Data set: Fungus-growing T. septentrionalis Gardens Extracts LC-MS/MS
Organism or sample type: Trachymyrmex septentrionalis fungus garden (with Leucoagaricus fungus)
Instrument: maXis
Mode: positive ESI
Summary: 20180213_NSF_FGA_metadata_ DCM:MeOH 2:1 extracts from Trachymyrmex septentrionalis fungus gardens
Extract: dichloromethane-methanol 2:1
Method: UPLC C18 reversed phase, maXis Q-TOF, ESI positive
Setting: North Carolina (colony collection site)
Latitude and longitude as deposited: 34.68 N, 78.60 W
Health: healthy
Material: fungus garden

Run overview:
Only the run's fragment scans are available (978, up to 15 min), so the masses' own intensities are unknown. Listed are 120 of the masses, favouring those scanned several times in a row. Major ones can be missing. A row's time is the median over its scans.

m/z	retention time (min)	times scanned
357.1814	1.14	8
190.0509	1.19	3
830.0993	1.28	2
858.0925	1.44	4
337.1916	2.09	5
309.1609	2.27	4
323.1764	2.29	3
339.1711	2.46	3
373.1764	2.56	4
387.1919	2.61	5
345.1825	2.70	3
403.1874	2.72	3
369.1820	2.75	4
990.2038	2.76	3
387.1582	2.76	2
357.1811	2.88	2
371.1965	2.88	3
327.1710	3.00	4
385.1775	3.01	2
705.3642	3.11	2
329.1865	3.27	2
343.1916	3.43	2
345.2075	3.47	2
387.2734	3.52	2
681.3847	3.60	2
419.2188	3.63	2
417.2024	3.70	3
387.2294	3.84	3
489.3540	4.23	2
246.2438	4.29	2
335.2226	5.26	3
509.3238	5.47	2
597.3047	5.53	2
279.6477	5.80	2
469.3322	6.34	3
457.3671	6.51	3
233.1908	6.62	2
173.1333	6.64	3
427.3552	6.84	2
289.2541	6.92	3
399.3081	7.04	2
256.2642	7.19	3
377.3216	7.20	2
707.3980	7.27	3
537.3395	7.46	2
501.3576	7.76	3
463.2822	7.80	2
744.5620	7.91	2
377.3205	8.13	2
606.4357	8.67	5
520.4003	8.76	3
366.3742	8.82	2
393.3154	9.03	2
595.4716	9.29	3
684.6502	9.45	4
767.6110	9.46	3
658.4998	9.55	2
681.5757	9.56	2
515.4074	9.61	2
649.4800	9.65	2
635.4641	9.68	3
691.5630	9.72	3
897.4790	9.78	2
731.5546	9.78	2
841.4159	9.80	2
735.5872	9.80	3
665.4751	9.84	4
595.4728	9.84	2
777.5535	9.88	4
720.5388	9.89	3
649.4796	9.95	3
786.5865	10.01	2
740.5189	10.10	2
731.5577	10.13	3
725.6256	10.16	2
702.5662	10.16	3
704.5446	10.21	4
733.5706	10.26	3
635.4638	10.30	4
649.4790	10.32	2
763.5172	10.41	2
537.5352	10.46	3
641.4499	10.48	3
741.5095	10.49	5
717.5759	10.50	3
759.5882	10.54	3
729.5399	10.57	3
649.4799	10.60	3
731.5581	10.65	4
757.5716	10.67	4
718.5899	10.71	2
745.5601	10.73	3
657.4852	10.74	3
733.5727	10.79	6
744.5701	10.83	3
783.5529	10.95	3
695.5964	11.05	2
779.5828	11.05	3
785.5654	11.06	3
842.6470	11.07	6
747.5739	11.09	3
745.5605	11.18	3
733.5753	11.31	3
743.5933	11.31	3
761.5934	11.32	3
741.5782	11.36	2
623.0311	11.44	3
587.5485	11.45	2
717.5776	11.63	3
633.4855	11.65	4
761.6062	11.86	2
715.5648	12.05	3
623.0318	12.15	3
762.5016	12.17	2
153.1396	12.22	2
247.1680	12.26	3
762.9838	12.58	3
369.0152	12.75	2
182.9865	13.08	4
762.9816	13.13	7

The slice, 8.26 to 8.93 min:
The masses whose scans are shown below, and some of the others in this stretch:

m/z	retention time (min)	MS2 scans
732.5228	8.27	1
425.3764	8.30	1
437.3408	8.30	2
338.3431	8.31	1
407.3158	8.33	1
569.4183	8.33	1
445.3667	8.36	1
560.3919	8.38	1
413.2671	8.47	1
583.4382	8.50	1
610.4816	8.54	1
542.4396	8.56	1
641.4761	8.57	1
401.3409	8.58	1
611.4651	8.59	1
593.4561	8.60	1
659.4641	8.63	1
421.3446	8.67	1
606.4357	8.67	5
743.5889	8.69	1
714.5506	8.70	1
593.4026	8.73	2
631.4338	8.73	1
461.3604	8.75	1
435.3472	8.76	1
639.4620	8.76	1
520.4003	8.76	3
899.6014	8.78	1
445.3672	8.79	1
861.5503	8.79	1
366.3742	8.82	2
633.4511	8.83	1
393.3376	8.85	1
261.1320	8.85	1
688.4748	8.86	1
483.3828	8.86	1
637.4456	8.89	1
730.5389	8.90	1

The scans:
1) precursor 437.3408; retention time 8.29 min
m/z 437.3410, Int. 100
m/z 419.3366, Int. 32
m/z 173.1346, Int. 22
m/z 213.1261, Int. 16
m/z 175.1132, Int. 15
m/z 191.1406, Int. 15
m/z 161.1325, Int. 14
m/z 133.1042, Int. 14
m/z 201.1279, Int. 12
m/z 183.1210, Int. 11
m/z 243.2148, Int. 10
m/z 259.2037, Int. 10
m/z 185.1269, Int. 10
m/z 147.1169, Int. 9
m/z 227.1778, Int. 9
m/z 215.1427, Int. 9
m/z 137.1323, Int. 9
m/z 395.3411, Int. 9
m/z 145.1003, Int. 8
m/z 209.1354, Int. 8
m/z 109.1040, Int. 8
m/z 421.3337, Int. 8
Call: Ion formula probably C30H45O2+.

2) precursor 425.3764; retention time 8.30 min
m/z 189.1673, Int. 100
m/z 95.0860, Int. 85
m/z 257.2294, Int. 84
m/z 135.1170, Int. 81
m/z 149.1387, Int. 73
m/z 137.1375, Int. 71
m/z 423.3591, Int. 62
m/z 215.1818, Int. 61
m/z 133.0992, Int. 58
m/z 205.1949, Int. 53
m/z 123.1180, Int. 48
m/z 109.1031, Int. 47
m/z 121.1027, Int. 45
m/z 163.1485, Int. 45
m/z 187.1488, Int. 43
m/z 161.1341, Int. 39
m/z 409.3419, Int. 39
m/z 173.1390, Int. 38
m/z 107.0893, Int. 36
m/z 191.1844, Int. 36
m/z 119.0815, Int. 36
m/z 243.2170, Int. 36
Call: Composition C30H49O+; not identified further. A better scan would help confirm this. Some main peaks are unassigned, so the spectrum may be mixed.

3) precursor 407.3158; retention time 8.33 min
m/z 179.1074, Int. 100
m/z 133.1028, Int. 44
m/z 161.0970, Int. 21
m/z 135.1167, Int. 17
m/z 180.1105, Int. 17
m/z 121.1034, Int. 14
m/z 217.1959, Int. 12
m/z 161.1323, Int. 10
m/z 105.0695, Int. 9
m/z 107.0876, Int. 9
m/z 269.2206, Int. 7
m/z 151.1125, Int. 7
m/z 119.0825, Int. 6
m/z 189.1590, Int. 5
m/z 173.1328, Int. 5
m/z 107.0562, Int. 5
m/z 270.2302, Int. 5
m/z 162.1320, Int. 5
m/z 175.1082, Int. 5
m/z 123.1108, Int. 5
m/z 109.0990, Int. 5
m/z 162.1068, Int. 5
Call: Ion formula probably C25H43O4+. (p = 0.71).
Annotated peaks:
- 105.0695 C8H9+
- 135.1167 C10H15+
- 151.1125 C10H15O+
- 161.0970 C11H13O+
- 161.1323 C12H17+
- 173.1328 C13H17+
- 179.1074 C11H15O2+
- 217.1959 C16H25+

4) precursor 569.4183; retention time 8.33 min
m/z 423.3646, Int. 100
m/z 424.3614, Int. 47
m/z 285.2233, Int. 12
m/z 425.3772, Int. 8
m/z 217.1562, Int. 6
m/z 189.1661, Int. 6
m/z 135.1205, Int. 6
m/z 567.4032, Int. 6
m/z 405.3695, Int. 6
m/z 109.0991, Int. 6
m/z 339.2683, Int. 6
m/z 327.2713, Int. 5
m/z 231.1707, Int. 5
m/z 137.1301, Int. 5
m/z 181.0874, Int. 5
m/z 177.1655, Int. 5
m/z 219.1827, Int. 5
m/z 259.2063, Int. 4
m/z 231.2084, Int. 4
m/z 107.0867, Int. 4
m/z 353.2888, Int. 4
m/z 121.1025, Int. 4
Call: Ion formula probably C36H57O5+. (p = 0.84).
Annotated peaks:
- 181.0874 C10H13O3+
- 259.2063 C18H27O+
- 285.2233 C20H29O+
- 339.2683 C24H35O+
- 423.3646 C30H47O+
- 425.3772 C30H49O+

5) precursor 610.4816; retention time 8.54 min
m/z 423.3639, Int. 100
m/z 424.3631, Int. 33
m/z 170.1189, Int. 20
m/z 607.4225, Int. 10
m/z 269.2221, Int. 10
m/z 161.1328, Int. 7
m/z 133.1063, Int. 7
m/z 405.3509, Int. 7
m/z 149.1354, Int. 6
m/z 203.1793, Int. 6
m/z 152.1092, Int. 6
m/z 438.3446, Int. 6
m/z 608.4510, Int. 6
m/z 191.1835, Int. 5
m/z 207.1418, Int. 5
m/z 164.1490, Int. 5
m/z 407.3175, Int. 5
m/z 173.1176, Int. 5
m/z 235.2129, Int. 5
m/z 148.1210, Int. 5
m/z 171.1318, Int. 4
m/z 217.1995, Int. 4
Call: Low-mass fragments fit 170.1189 C9H16NO2+, 161.1328 C12H17+.

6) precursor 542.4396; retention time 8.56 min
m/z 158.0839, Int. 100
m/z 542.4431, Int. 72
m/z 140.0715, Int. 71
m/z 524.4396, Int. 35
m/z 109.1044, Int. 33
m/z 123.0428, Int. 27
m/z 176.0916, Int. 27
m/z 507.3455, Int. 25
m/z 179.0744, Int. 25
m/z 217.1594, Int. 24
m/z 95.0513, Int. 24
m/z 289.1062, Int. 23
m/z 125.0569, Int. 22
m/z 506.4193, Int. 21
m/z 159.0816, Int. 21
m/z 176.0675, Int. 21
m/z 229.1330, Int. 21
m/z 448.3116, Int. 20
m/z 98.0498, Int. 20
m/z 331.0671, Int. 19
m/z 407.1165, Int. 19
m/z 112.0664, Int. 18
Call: Mass differences fit 2 H2O to 506.4193. Low-mass fragments fit 140.0715 C7H10NO2+.

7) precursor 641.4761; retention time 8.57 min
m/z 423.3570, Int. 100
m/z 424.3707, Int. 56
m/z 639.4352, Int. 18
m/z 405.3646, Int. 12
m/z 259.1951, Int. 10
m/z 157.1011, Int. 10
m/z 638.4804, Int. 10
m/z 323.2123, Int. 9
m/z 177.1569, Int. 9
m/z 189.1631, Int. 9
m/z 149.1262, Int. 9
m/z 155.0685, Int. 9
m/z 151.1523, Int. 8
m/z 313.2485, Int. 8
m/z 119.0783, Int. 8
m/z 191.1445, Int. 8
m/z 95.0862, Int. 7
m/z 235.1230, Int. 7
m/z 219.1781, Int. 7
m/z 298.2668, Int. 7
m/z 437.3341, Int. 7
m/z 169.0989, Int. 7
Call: Low-mass fragments fit 157.1011 C12H13+, 95.0862 C7H11+.

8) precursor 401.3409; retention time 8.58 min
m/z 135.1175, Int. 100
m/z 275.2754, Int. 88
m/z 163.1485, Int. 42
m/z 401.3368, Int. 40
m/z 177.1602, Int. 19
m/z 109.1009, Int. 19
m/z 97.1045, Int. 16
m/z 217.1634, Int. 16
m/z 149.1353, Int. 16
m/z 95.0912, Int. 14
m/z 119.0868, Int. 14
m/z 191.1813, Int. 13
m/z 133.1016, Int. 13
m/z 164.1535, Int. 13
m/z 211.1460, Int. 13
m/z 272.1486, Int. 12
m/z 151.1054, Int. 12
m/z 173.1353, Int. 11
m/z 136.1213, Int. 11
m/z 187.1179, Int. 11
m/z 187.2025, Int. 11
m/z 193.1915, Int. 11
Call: Composition C27H45O2+; not identified further. (p = 0.99). Class: Steroids and steroid derivatives.
Annotated peaks:
- 109.1009 C8H13+
- 119.0868 C9H11+
- 133.1016 C10H13+
- 135.1175 C10H15+
- 163.1485 C12H19+
- 275.2754 C20H35+
Ranked candidates for C27H44O2 [M+H]+:
- Calcidiol, C=C1CCC(O)CC1=CC=C1CCCC2(C)C1CCC2C(C)CCCC(C)(C)O: 13%
- CC(C)=CCCC(C)C1CCC2C3CC=C4C(O)C(O)CCC4(C)C3CCC12C: 6%
- CC(C)=CCCC(C)C1CCC2C3CC=C4CC(O)C(O)CC4(C)C3CCC12C: 6%
- C=C1CC(O)C(O)CC1=CC=C1CCCC2(C)C1CCC2C(C)CCCC(C)C: 5%
- none of these: 70%

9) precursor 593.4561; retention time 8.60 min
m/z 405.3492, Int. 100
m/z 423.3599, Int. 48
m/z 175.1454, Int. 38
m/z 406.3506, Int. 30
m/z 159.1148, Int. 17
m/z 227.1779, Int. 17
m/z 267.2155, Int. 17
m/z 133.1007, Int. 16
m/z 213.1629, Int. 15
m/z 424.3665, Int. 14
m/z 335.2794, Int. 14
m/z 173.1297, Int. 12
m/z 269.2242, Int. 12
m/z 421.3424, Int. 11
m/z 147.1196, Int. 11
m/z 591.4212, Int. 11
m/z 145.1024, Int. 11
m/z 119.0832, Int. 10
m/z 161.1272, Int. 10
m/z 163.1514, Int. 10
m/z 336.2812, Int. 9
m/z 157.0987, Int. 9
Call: Low-mass fragments fit 145.1024 C11H13+.

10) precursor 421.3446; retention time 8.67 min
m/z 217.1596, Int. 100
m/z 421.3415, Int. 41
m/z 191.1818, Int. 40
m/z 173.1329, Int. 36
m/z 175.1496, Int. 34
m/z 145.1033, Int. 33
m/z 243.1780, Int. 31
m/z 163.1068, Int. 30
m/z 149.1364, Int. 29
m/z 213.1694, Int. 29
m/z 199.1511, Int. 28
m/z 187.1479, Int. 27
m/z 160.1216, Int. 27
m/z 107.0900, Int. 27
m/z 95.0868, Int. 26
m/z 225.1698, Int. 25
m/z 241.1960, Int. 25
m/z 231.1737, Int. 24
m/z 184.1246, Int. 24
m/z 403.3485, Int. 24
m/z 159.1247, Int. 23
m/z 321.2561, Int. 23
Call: Low-mass fragments fit 173.1329 C13H17+, 163.1068 C6H15N2O3+, 95.0868 C7H11+.

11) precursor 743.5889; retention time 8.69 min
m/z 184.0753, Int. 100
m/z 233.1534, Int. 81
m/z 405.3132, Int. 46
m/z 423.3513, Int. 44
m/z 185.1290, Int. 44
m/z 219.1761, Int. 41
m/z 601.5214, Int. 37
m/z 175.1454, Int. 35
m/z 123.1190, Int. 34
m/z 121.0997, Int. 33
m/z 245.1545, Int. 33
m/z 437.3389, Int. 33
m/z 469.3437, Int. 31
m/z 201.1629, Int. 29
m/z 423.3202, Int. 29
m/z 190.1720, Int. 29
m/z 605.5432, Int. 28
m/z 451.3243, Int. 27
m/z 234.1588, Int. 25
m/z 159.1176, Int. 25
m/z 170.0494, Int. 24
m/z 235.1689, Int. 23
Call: Low-mass fragments fit 159.1176 C12H15+.

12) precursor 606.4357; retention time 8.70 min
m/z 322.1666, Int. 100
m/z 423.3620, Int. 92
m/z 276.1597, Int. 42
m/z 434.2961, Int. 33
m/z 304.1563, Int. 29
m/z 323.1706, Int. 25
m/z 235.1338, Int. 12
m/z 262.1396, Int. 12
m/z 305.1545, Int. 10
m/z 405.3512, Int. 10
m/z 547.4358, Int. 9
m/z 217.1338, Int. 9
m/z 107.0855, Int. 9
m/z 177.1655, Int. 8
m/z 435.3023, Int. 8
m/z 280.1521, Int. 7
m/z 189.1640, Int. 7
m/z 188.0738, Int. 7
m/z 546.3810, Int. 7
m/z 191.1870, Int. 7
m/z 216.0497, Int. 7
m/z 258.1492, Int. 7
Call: Ion formula probably C35H60NO7+. (p = 0.58).
Annotated peaks:
- 107.0855 C8H11+
- 189.1640 C14H21+
- 216.0497 C8H10NO6+
- 235.1338 C14H19O3+
- 258.1492 C16H20NO2+
- 276.1597 C16H22NO3+
- 304.1563 C17H22NO4+
- 305.1545 C21H21O2+
- 322.1666 C17H24NO5+
- 423.3620 C30H47O+
- 546.3810 C32H52NO6+ (loss of C3H8O)
- 547.4358 C34H59O5+ (loss of CHNO2)

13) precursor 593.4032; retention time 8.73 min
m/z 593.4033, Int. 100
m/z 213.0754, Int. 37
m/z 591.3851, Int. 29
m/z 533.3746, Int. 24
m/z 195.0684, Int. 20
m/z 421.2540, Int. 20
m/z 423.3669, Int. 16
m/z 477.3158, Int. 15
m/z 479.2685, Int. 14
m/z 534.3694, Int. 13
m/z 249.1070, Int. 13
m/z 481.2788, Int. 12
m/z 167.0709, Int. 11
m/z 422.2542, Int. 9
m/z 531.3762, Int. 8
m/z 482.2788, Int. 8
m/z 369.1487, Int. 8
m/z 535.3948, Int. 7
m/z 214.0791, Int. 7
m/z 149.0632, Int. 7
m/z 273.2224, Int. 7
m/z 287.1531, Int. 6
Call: Composition C32H58NaO8+; not identified further. A better scan would help confirm this.

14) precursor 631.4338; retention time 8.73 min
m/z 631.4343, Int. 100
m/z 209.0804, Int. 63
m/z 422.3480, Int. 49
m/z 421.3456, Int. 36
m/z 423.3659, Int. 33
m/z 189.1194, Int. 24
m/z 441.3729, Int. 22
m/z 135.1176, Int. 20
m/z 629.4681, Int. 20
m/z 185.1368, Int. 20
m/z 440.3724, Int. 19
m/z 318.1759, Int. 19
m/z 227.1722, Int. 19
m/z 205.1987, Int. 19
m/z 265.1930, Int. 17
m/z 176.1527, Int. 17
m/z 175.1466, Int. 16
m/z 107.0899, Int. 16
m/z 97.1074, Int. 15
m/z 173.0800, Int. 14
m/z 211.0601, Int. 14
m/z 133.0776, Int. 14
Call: Low-mass fragments fit 135.1176 C10H15+.

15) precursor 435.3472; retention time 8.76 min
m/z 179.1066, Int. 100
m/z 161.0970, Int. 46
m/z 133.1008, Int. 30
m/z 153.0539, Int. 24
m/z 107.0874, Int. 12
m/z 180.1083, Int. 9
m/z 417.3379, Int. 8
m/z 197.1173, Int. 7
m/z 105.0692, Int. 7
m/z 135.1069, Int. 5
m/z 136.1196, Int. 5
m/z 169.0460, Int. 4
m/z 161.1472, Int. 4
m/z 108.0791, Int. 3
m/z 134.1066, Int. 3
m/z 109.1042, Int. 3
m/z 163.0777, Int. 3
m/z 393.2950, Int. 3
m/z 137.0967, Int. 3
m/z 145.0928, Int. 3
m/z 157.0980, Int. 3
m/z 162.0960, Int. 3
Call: Ion C27H47O4+, likely [M+H]+ of C27H46O4; structure open. (p = 0.91).
Annotated peaks:
- 105.0692 C8H9+
- 133.1008 C10H13+
- 153.0539 C8H9O3+
- 161.0970 C11H13O+
- 179.1066 C11H15O2+
- 197.1173 C11H17O3+
- 417.3379 C27H45O3+ (loss of H2O)
Ranked candidates for C27H46O4 [M+H]+:
- 3-O-palmitoylloliolide, CCCCCCCCCCCCCCCC(=O)OC1CC(C)(C)C2=CC(=O)OC2(C)C1: 52%
- none of these: 48%

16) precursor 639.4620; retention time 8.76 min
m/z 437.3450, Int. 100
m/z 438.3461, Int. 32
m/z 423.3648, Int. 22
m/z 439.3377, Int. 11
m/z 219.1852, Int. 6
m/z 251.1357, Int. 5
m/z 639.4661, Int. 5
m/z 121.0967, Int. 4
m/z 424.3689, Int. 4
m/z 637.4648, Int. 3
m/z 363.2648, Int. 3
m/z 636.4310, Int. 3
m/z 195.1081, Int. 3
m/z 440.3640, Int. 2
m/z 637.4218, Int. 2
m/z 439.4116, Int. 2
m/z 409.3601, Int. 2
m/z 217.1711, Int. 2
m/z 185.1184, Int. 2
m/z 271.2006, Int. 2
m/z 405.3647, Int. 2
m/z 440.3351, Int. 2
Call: Ion C40H63O6+, likely [M+H]+ of C40H62O6; structure open. (p = 0.78).
Annotated peaks:
- 423.3648 C30H47O+
- 437.3450 C30H45O2+
- 639.4661 C40H63O6+ precursor
Ranked candidates:
- CC(C)C1=C2C3CCC4C5(C)CCC(OC(=O)CC(C)(C)C(=O)OC(C)(C)C)C(C)(C)C5CCC4(C)C3(C)CCC2(C=O)CC1=O as [M+H]+: 38%
- CC=C(C)C(=O)OC1C(OC(=O)C(C)CC)C2(CO)C(O)CC3(C)C(=CCC4C5(C)CCC(O)C(C)(C)C5CCC43C)C2CC1(C)C as [M+H-H2O]+: 12%
- CC(C)C1=C2C(CCC3(C)C2CCC2C4(C)CCC(OC(=O)CC(C)(C)C(=O)OC(C)(C)C)C(C)(C)C4CCC23C)C(C=O)C1=O as [M+H]+: 9%
- CC(C)C1=C2C(CC1=O)C(C=O)CC1(C)C2CCC2C3(C)CCC(OC(=O)CC(C)(C)C(=O)OC(C)(C)C)C(C)(C)C3CCC21C as [M+H]+: 4%
- none of these: 37%

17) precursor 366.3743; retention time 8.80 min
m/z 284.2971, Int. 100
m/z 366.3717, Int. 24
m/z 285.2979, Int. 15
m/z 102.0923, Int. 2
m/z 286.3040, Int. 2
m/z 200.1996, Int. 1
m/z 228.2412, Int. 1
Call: Likely N-cyclohexyloctadecanamide, CCCCCCCCCCCCCCCCCC(=O)NC1CCCCC1 or a close isomer (C24H47NO, [M+H]+). (p = 0.78). Class: Fatty Acyls.
Annotated peaks:
- 284.2971 C18H38NO+ (loss of C6H10)
- 366.3717 C24H48NO+ precursor

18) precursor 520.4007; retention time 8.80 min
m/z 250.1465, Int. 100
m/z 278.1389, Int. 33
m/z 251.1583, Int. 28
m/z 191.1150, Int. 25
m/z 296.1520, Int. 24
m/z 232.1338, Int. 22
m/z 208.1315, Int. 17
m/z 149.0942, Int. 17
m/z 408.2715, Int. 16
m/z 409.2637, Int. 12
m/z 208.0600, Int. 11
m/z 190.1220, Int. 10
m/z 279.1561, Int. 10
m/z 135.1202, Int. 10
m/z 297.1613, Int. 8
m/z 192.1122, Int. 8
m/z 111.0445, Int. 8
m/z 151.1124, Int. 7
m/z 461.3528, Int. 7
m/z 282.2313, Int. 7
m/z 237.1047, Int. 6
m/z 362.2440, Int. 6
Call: Not annotated.

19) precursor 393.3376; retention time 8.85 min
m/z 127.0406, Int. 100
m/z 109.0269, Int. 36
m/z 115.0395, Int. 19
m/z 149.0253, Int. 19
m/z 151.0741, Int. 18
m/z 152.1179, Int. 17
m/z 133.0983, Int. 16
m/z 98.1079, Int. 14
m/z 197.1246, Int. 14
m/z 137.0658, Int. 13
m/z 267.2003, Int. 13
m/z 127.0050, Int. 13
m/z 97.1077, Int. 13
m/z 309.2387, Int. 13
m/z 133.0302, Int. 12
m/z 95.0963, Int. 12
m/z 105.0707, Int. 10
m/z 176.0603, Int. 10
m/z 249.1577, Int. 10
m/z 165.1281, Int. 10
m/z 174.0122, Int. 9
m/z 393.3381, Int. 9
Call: Ion formula probably C25H45O3+. A better scan would help confirm this. Some main peaks are unassigned, so the spectrum may be mixed.

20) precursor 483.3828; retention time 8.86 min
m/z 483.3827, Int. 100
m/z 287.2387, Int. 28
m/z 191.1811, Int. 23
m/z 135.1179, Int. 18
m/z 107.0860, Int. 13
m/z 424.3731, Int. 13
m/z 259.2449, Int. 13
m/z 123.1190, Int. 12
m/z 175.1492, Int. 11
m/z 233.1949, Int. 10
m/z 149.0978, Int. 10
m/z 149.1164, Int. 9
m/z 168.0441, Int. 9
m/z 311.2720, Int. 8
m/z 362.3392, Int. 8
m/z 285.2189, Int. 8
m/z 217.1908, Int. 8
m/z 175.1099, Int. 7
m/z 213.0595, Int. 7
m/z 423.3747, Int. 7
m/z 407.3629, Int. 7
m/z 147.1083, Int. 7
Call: Ion formula probably C32H51O3+.

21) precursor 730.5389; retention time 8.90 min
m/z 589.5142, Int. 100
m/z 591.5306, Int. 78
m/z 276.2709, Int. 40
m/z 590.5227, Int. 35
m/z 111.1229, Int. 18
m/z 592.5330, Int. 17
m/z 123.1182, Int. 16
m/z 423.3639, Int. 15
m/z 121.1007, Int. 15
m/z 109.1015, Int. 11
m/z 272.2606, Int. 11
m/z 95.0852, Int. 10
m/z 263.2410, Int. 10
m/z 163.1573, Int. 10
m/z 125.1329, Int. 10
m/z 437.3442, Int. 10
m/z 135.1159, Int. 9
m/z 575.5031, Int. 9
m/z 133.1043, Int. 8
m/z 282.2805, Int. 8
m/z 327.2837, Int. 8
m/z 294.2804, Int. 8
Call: [M+H]+ of PE 35:2, C40H76NO8P (rule-based lipid annotation).
Annotated peaks:
- 95.0852 C7H11+
- 109.1015 C8H13+
- 121.1007 C9H13+
- 123.1182 C9H15+
- 125.1329 C9H17+
- 135.1159 C10H15+
- 272.2606 C16H34NO2+
- 276.2709 C19H34N+
- 282.2805 C18H36NO+
- 294.2804 C19H36NO+
- 575.5031 C37H67O4+

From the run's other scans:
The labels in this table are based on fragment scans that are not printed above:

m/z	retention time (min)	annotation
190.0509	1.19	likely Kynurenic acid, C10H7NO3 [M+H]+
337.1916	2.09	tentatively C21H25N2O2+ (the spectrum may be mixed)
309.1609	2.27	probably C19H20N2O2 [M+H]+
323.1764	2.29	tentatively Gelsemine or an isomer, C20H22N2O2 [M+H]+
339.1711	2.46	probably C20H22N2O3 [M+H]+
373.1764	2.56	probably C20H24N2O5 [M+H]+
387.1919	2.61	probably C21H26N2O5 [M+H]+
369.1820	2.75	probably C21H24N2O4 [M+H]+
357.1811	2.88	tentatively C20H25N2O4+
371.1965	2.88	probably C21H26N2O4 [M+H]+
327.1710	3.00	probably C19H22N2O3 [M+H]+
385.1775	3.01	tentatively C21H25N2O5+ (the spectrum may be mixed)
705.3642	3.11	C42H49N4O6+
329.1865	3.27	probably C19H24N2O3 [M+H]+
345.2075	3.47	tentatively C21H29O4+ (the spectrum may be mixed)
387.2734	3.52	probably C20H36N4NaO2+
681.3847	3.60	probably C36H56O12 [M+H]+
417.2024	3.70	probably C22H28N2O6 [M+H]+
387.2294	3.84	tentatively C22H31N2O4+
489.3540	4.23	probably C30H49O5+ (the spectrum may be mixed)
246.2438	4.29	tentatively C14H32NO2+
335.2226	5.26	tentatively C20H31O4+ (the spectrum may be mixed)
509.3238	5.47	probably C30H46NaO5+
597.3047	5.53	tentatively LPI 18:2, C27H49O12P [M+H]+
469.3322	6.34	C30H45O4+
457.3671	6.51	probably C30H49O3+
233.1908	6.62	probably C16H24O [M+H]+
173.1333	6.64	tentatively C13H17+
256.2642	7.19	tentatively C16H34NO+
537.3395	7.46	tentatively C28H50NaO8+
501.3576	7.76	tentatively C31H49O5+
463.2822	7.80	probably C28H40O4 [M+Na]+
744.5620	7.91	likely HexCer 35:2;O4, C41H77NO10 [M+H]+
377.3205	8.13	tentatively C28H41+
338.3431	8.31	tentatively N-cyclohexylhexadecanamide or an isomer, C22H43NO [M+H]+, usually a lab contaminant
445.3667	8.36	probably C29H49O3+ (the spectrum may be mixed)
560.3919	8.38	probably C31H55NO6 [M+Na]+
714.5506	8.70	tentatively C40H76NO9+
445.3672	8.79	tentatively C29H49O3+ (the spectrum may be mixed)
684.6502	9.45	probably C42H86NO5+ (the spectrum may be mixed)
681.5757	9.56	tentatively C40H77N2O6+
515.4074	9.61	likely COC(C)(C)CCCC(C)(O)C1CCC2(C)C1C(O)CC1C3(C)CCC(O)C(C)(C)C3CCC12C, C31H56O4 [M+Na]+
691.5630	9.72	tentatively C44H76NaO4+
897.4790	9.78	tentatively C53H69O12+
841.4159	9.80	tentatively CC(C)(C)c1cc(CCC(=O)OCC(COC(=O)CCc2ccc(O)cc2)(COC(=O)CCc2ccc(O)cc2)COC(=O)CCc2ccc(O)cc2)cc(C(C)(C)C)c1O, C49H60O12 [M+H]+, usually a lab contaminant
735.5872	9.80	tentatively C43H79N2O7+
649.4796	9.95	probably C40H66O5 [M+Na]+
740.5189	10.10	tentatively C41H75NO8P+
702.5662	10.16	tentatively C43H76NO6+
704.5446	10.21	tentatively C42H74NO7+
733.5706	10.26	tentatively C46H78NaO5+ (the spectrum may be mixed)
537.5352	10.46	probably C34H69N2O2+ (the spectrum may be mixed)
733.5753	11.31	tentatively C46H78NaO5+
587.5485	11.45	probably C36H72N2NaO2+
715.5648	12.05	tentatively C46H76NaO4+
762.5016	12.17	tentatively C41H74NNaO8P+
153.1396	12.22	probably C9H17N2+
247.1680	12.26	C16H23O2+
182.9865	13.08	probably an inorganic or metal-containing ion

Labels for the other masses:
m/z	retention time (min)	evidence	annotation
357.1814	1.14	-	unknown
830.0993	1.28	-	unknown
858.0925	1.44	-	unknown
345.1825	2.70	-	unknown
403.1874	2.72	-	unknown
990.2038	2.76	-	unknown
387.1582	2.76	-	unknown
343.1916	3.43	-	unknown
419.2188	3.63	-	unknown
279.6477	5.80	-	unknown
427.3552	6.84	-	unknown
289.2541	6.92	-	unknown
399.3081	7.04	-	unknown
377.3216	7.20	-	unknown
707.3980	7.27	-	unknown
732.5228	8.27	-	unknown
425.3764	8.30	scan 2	probably C30H49O+ (the spectrum may be mixed)
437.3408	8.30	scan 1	tentatively C30H45O2+
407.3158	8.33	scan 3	tentatively C25H43O4+
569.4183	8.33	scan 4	tentatively C36H57O5+
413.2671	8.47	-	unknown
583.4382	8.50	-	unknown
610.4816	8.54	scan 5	unknown
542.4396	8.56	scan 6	unknown
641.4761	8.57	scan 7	unknown
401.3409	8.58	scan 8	C27H45O2+
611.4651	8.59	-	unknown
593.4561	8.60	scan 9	unknown
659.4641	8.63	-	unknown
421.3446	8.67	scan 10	unknown
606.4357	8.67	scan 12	tentatively C35H60NO7+
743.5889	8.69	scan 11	unknown
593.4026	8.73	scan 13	probably C32H58NaO8+
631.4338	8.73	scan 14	unknown
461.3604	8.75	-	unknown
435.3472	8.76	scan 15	probably C27H46O4 [M+H]+
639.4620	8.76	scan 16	probably C40H62O6 [M+H]+
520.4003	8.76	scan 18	unknown
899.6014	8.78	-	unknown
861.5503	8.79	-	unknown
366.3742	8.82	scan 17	likely N-cyclohexyloctadecanamide or an isomer, C24H47NO [M+H]+, usually a lab contaminant
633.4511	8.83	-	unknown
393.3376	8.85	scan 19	tentatively C25H45O3+ (the spectrum may be mixed)
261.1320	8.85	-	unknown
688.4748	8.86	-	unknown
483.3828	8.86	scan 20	tentatively C32H51O3+
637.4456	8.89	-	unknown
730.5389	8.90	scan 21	PE 35:2, C40H76NO8P [M+H]+
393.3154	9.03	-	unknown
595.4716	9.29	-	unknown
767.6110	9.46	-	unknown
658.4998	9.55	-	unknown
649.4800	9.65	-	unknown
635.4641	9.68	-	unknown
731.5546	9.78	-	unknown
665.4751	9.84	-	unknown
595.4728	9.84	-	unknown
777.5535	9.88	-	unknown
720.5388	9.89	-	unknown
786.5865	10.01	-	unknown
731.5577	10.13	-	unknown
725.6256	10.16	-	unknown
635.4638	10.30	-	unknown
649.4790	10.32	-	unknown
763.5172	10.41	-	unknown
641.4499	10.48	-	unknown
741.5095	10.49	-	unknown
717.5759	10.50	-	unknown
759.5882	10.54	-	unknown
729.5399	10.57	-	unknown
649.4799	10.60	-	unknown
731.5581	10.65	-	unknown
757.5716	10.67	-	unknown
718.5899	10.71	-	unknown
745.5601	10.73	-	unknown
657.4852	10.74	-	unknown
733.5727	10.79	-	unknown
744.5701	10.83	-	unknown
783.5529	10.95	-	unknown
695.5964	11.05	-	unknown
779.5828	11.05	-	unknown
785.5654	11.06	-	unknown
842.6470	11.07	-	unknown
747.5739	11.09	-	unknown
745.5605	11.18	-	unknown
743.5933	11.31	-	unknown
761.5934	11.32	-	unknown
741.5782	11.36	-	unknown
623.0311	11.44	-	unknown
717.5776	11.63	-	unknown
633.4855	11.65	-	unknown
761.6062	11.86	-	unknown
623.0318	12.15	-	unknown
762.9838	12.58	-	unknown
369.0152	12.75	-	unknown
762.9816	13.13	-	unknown